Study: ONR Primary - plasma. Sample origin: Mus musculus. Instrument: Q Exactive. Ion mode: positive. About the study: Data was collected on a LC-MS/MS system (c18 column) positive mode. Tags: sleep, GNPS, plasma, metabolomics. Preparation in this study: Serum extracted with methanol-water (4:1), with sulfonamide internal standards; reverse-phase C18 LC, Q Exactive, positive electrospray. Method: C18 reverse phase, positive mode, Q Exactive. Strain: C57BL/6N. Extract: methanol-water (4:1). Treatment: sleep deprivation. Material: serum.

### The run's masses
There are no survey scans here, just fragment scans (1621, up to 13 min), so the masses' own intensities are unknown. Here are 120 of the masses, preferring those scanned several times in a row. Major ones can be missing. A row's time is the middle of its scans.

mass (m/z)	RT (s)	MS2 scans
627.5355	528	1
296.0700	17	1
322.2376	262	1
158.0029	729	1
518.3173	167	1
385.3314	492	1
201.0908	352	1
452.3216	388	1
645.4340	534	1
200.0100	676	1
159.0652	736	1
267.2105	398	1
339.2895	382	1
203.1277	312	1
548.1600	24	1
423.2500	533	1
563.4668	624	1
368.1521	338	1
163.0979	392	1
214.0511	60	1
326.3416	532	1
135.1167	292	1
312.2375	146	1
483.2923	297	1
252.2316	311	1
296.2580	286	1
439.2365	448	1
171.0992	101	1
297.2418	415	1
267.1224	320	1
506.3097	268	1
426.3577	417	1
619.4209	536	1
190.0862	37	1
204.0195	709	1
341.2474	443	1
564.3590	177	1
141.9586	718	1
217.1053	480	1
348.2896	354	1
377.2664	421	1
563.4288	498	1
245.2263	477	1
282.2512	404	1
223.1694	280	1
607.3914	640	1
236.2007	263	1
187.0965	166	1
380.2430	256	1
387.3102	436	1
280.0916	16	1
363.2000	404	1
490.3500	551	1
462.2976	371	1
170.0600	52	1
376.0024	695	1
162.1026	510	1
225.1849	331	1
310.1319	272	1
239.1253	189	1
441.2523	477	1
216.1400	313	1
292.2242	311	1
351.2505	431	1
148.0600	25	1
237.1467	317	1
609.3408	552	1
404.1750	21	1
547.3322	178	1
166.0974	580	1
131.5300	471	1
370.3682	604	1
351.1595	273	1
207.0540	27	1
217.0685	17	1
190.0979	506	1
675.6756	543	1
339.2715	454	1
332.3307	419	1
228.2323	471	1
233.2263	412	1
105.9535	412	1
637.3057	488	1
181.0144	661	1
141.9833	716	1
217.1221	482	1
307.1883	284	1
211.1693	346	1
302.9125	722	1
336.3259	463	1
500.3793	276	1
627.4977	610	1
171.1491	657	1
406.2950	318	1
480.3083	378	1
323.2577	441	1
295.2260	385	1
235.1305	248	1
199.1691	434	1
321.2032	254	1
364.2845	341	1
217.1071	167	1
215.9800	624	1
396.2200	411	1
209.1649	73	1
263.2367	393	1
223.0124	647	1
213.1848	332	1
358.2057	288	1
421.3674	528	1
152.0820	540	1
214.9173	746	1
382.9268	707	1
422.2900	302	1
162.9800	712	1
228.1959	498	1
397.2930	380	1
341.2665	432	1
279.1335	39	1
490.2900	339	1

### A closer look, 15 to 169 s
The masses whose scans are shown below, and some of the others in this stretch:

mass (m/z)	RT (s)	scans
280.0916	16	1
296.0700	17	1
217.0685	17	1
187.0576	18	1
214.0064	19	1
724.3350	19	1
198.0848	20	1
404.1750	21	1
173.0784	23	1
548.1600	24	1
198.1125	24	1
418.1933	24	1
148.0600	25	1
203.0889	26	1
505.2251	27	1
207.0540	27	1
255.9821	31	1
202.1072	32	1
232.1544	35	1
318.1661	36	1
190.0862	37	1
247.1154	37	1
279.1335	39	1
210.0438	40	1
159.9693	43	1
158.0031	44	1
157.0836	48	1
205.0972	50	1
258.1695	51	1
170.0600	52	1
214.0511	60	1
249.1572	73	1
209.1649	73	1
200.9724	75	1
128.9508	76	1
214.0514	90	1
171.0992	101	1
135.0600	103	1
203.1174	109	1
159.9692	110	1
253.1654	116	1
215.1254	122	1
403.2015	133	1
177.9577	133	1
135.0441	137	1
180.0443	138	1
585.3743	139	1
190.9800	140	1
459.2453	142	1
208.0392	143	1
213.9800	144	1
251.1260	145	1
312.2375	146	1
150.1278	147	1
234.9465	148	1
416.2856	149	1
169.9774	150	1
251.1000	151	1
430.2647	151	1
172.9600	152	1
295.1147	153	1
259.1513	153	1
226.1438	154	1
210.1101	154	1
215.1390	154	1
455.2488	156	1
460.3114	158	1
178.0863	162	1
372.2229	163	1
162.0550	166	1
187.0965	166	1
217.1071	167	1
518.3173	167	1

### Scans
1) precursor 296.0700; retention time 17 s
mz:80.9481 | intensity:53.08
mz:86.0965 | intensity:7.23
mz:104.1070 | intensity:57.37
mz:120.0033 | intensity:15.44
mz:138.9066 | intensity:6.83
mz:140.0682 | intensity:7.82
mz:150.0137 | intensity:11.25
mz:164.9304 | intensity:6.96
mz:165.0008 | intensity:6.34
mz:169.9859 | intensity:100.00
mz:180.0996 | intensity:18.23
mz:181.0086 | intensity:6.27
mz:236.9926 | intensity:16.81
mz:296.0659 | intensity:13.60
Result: Low-mass fragments fit 86.0965 C5H12N+. No formula scored well. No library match.

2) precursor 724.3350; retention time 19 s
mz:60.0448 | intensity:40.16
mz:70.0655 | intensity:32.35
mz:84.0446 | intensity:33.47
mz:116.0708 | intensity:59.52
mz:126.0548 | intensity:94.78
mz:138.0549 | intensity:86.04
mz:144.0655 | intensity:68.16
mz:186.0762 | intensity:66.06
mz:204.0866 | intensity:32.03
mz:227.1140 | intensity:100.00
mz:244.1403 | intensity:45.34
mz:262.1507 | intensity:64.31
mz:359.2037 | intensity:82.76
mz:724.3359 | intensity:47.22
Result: Ion C28H50N7O15+, likely [M+H]+ of C28H49N7O15; structure open.
Peak assignments: 60.0448: C2H6NO+; 70.0655: C4H8N+; 84.0446: C4H6NO+; 116.0708: C5H10NO2+; 126.0548: C6H8NO2+; 138.0549: C7H8NO2+; 144.0655: C6H10NO3+; 186.0762: C8H12NO4+; 204.0866: C8H14NO5+; 227.1140: C9H15N4O3+; 244.1403: C9H18N5O3+; 262.1507: C9H20N5O4+; 724.3359: precursor

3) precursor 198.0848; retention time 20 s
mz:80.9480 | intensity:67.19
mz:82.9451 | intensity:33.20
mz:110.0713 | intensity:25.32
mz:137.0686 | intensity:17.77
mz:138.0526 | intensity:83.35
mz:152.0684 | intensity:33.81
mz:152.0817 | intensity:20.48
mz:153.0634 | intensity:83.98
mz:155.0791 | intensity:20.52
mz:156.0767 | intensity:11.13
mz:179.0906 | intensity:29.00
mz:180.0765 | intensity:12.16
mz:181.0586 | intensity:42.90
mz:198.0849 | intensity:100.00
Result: C6H13N3O3, seen as [M+Na]+; assigned to Citrulline, NC(=O)NCCCC(N)C(=O)O.
Peak assignments: 110.0713: C5H8N3+; 137.0686: C5H10N2NaO+ (CH3NO2 lost); 138.0526: C5H9NNaO2+ (CH4N2O lost); 153.0634: C5H10N2NaO2+ (CH3NO lost); 155.0791: C5H12N2NaO2+ (HNCO lost); 156.0767: C6H10N3O2+; 181.0586: C6H10N2NaO3+ (NH3 lost); 198.0849: precursor
Candidates for C6H13N3O3 [M+Na]+, with the chance of each: Citrulline, NC(=O)NCCCC(N)C(=O)O, p=92%; something else, p=8%

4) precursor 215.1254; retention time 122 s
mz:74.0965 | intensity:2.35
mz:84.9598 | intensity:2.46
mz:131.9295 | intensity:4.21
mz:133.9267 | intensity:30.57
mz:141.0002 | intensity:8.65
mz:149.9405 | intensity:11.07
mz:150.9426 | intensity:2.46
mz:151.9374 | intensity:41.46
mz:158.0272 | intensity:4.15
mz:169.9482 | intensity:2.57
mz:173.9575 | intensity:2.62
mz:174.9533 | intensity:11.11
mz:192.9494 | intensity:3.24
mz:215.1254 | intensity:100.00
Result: Tentative composition C9H20NaO4+. This ion alone may not settle the call.

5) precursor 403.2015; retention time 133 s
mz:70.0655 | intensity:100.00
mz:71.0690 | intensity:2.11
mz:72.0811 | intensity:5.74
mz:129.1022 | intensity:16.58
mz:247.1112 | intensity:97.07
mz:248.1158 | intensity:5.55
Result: Ion C17H31N4O5S+, likely [M+H]+ of C17H30N4O5S; structure open.
Peak assignments: 70.0655: C4H8N+; 72.0811: C4H10N+; 129.1022: C6H13N2O+; 247.1112: C10H19N2O3S+
Candidates for C17H30N4O5S [M+H]+, with the chance of each: CSCCC(NC(=O)C1CCCN1C(=O)C(NC(=O)CN)C(C)C)C(=O)O (in silico), p=22%; something else, p=78%

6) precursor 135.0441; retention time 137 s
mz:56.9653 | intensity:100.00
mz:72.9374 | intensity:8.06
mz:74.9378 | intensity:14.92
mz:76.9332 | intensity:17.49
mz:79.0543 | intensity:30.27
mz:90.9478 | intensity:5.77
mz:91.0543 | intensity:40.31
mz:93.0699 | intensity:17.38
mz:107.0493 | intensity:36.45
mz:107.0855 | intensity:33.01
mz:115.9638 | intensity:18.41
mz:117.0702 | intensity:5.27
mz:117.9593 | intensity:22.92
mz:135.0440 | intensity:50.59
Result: Composition C8H7O2+; not identified further. This scan alone may not settle the call. Much of the strong signal is not assigned to this ion.

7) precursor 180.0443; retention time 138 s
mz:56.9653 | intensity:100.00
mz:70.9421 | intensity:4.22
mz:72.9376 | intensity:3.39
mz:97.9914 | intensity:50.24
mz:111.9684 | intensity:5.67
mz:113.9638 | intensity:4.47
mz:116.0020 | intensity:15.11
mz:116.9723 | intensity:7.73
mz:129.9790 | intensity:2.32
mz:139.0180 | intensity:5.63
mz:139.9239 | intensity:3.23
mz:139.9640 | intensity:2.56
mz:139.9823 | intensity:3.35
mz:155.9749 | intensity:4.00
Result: Likely calcium adduct ion: CaC6H10N3O+.

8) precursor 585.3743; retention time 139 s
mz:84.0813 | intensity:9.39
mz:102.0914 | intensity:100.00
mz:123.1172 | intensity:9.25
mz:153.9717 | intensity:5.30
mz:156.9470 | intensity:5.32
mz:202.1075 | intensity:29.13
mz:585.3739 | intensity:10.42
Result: Tentative composition C30H53N2O9+.
Peak assignments: 84.0813: C5H10N+; 102.0914: C5H12NO+; 123.1172: C9H15+; 202.1075: C9H16NO4+; 585.3739: precursor
Candidates for C30H52N2O9 [M+H]+, with the chance of each: CC1(C)CC(OC(=O)CCC(=O)OC2CC(C)(C)N(CCOC(=O)CCC(=O)O)C(C)(C)C2)CC(C)(C)N1CCO (in silico), p=10%; something else, p=90%

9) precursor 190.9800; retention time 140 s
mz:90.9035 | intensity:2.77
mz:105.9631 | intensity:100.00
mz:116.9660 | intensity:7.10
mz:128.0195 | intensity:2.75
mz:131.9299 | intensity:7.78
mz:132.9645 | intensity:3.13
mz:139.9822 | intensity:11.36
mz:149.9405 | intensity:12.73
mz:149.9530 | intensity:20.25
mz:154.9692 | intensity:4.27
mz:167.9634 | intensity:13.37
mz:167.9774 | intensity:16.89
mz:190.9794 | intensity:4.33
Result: Likely inorganic or metal-containing ion.

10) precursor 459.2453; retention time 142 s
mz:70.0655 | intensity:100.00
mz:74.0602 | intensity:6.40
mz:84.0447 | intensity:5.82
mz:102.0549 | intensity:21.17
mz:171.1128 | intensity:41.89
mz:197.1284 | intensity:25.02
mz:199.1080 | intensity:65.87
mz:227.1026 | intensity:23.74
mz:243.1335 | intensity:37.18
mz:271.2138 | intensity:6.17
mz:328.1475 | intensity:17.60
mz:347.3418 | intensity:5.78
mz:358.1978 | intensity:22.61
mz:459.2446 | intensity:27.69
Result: Ion C20H35N4O8+, likely [M+H]+ of C20H34N4O8; structure open.
Peak assignments: 70.0655: C4H8N+; 74.0602: C3H8NO+; 84.0447: C4H6NO+; 102.0549: C4H8NO2+; 171.1128: C8H15N2O2+; 197.1284: C10H17N2O2+; 199.1080: C9H15N2O3+; 227.1026: C10H15N2O4+; 243.1335: C11H19N2O4+; 271.2138: C13H27N4O2+; 358.1978: C16H28N3O6+; 459.2446: precursor
Candidates for C20H34N4O8 [M+H]+, with the chance of each: CC(C)CC(NC(=O)C(CCC(=O)O)NC(=O)C1CCCN1C(=O)C(N)C(C)O)C(=O)O (in silico), p=13%; CCC(C)C(NC(=O)C(CCC(=O)O)NC(=O)C1CCCN1C(=O)C(N)C(C)O)C(=O)O (in silico), p=4%; something else, p=83%

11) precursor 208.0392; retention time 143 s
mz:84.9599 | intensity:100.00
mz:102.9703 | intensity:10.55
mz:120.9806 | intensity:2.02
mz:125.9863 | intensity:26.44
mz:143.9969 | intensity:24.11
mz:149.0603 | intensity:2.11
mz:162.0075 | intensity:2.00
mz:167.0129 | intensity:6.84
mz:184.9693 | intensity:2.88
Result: Likely calcium adduct ion: CaC7H10N3O2+.

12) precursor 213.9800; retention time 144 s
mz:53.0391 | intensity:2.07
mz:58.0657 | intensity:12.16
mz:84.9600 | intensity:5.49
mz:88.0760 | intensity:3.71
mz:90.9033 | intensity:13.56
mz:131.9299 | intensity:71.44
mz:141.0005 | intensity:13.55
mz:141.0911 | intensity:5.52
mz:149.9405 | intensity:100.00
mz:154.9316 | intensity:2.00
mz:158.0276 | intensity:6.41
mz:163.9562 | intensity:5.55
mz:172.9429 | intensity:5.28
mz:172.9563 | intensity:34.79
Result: Likely inorganic or metal-containing ion.

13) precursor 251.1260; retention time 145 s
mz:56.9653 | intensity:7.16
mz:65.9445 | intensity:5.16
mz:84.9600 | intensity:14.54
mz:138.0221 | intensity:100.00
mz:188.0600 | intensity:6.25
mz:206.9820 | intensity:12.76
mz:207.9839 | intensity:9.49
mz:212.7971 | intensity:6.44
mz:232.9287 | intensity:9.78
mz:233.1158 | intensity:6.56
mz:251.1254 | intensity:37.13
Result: Tentative composition C12H20NaO4+. This scan alone may not settle the call. Much of the strong signal is not assigned to this ion.

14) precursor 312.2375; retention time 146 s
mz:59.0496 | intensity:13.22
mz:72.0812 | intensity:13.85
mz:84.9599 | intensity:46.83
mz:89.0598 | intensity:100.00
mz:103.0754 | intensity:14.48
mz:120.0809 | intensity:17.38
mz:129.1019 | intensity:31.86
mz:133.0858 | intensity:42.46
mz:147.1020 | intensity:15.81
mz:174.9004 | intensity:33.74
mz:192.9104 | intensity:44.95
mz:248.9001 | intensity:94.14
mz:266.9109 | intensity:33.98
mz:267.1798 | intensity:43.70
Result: Tentative composition C14H34NO6+. This spectrum alone may not be enough to confirm it. Much of the strong signal is not assigned to this ion.

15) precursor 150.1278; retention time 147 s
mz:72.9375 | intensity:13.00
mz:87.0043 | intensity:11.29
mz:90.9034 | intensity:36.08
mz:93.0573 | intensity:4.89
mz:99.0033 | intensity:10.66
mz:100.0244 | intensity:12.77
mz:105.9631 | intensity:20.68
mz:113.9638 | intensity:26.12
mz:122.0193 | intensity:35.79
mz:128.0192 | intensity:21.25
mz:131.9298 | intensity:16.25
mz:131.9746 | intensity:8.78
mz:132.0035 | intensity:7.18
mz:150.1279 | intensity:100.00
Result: Tentative composition C10H16N+. Much of the strong signal is not assigned to this ion.

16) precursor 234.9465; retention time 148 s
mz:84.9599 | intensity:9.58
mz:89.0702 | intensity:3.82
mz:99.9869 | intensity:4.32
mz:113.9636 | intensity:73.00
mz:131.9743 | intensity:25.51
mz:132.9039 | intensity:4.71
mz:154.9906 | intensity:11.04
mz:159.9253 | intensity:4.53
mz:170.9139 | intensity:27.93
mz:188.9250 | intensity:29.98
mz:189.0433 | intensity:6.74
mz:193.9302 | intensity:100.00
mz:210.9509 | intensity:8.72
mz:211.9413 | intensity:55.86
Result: Likely inorganic or metal-containing ion.

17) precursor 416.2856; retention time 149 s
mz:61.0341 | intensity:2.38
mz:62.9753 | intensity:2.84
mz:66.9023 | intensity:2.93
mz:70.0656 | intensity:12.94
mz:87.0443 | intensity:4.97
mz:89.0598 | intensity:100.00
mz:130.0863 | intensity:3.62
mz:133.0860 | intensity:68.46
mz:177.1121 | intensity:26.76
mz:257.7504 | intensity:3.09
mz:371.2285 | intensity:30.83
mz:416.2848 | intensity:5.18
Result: Ion C18H42NO9+, likely [M+NH4]+ of C18H38O9; structure open.
Peak assignments: 87.0443: C4H7O2+; 89.0598: C4H9O2+; 133.0860: C6H13O3+; 177.1121: C8H17O4+; 371.2285: C16H35O9+ (C2H7N lost); 416.2848: precursor
Candidates for C18H38O9 [M+NH4]+, with the chance of each: 3,6,9,12,15,18,21,24-octaoxahexacosan-1-ol, CCOCCOCCOCCOCCOCCOCCOCCOCCO, p=41%; something else, p=59%

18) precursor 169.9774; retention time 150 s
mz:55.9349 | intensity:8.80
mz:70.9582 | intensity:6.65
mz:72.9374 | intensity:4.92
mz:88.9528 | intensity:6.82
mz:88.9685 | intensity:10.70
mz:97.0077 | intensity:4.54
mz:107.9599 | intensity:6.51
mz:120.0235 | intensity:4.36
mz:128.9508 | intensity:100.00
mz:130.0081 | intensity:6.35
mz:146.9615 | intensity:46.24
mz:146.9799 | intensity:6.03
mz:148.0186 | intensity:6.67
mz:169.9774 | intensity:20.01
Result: Likely inorganic or metal-containing ion.

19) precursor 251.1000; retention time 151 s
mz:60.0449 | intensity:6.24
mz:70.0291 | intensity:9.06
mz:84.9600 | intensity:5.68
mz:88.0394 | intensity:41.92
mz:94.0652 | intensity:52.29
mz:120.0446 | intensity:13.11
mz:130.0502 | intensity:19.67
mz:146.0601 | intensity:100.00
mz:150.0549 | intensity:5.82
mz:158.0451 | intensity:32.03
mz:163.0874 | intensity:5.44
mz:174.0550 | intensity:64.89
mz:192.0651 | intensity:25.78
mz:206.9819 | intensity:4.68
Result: Low-mass fragments fit 158.0451 C6H8NO4+, 130.0502 C5H8NO3+, 94.0652 C6H8N+, 88.0394 C3H6NO2+, 70.0291 C3H4NO+, 60.0449 C2H6NO+. No formula scored well. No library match.

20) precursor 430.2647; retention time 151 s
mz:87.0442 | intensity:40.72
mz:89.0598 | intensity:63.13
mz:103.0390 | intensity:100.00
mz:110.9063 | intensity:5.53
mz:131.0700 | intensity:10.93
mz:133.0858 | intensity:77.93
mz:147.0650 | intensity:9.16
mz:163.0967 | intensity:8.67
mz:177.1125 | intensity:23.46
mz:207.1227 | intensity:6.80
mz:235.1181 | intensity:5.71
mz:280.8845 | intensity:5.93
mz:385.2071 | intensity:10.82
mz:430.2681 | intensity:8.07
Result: Tentatively CCOC(=O)COCCOCCOCCOCCOCCOCCOCCO (C18H36O10, [M+NH4]+). Class: Carboxylic acids and derivatives.
Peak assignments: 87.0442: C4H7O2+; 89.0598: C4H9O2+; 103.0390: C4H7O3+; 131.0700: C6H11O3+; 133.0858: C6H13O3+; 147.0650: C6H11O4+; 163.0967: C7H15O4+; 177.1125: C8H17O4+; 207.1227: C9H19O5+; 235.1181: C10H19O6+; 385.2071: C16H33O10+ (C2H7N lost); 430.2681: precursor
Candidates for C18H36O10 [M+NH4]+, with the chance of each: CCOC(=O)COCCOCCOCCOCCOCCOCCOCCO, p=69%; COC(=O)CCOCCOCCOCCOCCOCCOCCOCCO, p=5%; something else, p=26%

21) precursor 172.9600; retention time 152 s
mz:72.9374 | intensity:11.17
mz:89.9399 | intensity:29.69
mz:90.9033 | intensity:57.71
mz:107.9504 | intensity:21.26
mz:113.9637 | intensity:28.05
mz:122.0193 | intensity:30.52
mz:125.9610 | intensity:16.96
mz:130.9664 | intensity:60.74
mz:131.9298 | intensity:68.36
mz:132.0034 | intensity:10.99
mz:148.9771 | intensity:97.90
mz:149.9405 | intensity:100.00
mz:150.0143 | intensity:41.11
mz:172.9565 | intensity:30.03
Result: Likely inorganic or metal-containing ion.

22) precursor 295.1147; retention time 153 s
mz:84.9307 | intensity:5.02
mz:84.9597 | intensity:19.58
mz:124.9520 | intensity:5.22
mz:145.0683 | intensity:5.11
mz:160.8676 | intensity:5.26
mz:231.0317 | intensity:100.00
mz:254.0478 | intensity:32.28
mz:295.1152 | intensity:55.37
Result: Composition C13H20NaO6+; not identified further. This scan alone may not settle the call. Much of the strong signal is not assigned to this ion.

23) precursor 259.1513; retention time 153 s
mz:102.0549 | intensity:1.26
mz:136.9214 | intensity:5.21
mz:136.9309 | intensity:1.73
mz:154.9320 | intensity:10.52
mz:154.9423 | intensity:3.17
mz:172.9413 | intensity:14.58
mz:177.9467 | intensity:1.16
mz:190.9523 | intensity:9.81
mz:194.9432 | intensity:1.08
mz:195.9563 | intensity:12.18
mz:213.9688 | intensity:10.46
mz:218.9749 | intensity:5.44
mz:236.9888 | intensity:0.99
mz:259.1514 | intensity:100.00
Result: Likely inorganic or metal-containing ion.

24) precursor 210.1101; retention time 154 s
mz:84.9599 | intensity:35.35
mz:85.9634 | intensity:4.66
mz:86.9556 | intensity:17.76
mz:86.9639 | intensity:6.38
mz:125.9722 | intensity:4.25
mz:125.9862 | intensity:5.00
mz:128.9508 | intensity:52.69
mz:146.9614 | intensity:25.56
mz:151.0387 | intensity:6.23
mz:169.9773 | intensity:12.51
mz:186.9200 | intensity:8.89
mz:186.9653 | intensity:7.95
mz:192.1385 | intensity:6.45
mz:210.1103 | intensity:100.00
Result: Likely inorganic or metal-containing ion.

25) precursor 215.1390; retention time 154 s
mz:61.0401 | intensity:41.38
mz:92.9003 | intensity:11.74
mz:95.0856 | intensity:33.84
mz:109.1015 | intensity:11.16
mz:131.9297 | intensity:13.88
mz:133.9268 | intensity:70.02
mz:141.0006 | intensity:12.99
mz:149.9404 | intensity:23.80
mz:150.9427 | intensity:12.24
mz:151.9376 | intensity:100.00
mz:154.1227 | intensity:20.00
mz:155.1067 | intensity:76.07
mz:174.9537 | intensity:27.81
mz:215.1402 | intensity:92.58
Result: Composition C10H19N2O3+; not identified further. This scan alone may not settle the call.

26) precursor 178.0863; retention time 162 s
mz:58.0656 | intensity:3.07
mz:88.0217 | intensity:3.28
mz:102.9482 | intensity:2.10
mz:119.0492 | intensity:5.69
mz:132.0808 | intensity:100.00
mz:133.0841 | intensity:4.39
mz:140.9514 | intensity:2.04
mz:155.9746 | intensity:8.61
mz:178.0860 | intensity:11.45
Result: Ion C10H12NO2+, likely [M+H]+ of C10H11NO2; structure open.
Peak assignments: 119.0492: C8H7O+ (C2H5NO lost); 132.0808: C9H10N+ (CH2O2 lost); 178.0860: precursor
Candidates for C10H11NO2 [M+H]+, with the chance of each: 1,2,3,4-Tetrahydroisoquinoline-3-carboxylic acid, O=C(O)C1Cc2ccccc2CN1, p=12%; O=C(O)C1NCCc2ccccc21, p=3%; something else, p=85%

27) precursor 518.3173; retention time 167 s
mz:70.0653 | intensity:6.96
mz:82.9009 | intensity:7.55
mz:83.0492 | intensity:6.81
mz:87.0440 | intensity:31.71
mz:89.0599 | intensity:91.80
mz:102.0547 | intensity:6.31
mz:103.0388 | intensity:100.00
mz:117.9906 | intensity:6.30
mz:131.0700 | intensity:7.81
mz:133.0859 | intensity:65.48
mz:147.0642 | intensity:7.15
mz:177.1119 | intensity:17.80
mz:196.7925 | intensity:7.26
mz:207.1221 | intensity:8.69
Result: Ion C22H48NO12+, likely [M+NH4]+ of C22H44O12; structure open.
Peak assignments: 83.0492: C5H7O+; 87.0440: C4H7O2+; 89.0599: C4H9O2+; 103.0388: C4H7O3+; 131.0700: C6H11O3+; 133.0859: C6H13O3+; 177.1119: C8H17O4+; 207.1221: C9H19O5+
Candidates for C22H44O12 [M+NH4]+, with the chance of each: CCOC(=O)COCCOCCOCCOCCOCCOCCOCCOCCOCCO (in silico), p=20%; COC(=O)CCOCCOCCOCCOCCOCCOCCOCCOCCOCCO, p=3%; something else, p=77%

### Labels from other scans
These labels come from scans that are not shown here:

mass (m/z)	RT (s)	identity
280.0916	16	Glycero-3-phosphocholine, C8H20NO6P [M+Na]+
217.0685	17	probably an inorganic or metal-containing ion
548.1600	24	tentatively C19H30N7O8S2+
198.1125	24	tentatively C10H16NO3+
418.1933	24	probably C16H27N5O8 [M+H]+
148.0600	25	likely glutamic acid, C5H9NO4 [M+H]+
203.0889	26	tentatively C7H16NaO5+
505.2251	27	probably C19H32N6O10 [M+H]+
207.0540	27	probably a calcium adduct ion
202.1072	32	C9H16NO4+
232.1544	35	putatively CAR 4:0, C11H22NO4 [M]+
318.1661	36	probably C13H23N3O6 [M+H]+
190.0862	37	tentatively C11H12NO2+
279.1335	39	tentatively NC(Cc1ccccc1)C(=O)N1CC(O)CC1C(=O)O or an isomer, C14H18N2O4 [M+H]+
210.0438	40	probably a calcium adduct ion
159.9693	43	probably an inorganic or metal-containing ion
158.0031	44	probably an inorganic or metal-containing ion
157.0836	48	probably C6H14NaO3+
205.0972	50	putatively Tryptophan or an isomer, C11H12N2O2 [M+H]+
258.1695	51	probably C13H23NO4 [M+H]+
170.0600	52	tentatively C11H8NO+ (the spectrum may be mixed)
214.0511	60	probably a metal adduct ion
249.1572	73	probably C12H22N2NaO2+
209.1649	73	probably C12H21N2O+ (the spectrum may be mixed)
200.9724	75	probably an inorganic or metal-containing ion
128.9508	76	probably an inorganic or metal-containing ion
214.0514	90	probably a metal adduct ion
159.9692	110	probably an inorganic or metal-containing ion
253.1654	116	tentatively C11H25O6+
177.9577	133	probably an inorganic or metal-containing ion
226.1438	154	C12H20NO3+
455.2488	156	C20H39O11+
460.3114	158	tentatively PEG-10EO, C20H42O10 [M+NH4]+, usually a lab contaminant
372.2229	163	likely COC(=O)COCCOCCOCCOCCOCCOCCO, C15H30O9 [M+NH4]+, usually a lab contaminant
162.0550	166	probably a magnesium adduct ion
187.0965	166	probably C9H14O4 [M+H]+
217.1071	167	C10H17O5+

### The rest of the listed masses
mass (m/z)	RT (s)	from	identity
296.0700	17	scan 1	no label
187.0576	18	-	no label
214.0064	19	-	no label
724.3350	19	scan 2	probably C28H49N7O15 [M+H]+
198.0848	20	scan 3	Citrulline, C6H13N3O3 [M+Na]+
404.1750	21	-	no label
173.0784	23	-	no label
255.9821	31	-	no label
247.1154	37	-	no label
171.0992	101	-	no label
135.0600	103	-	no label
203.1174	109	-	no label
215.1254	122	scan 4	tentatively C9H20NaO4+
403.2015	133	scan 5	probably C17H30N4O5S [M+H]+
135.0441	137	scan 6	probably C8H7O2+ (the spectrum may be mixed)
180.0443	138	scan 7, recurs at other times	probably a calcium adduct ion (perhaps background, or a peak's tail)
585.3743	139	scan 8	tentatively C30H53N2O9+
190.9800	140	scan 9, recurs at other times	probably an inorganic or metal-containing ion (perhaps background, or a peak's tail)
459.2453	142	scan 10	probably C20H34N4O8 [M+H]+
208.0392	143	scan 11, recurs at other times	probably a calcium adduct ion (perhaps background, or a peak's tail)
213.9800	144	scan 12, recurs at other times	probably an inorganic or metal-containing ion (perhaps background, or a peak's tail)
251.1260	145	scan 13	tentatively C12H20NaO4+ (the spectrum may be mixed)
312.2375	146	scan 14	tentatively C14H34NO6+ (the spectrum may be mixed)
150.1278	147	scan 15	tentatively C10H16N+ (the spectrum may be mixed)
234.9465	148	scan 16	probably an inorganic or metal-containing ion
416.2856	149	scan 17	probably C18H38O9 [M+NH4]+
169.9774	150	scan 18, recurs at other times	probably an inorganic or metal-containing ion (perhaps background, or a peak's tail)
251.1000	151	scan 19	no label
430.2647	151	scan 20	tentatively CCOC(=O)COCCOCCOCCOCCOCCOCCOCCO, C18H36O10 [M+NH4]+, usually a lab contaminant
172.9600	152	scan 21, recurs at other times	probably an inorganic or metal-containing ion (perhaps background, or a peak's tail)
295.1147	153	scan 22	probably C13H20NaO6+ (the spectrum may be mixed)
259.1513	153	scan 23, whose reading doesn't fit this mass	no label
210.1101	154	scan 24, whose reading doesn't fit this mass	no label
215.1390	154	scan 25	probably C10H19N2O3+
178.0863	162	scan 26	probably C10H11NO2 [M+H]+
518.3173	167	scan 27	probably C22H44O12 [M+NH4]+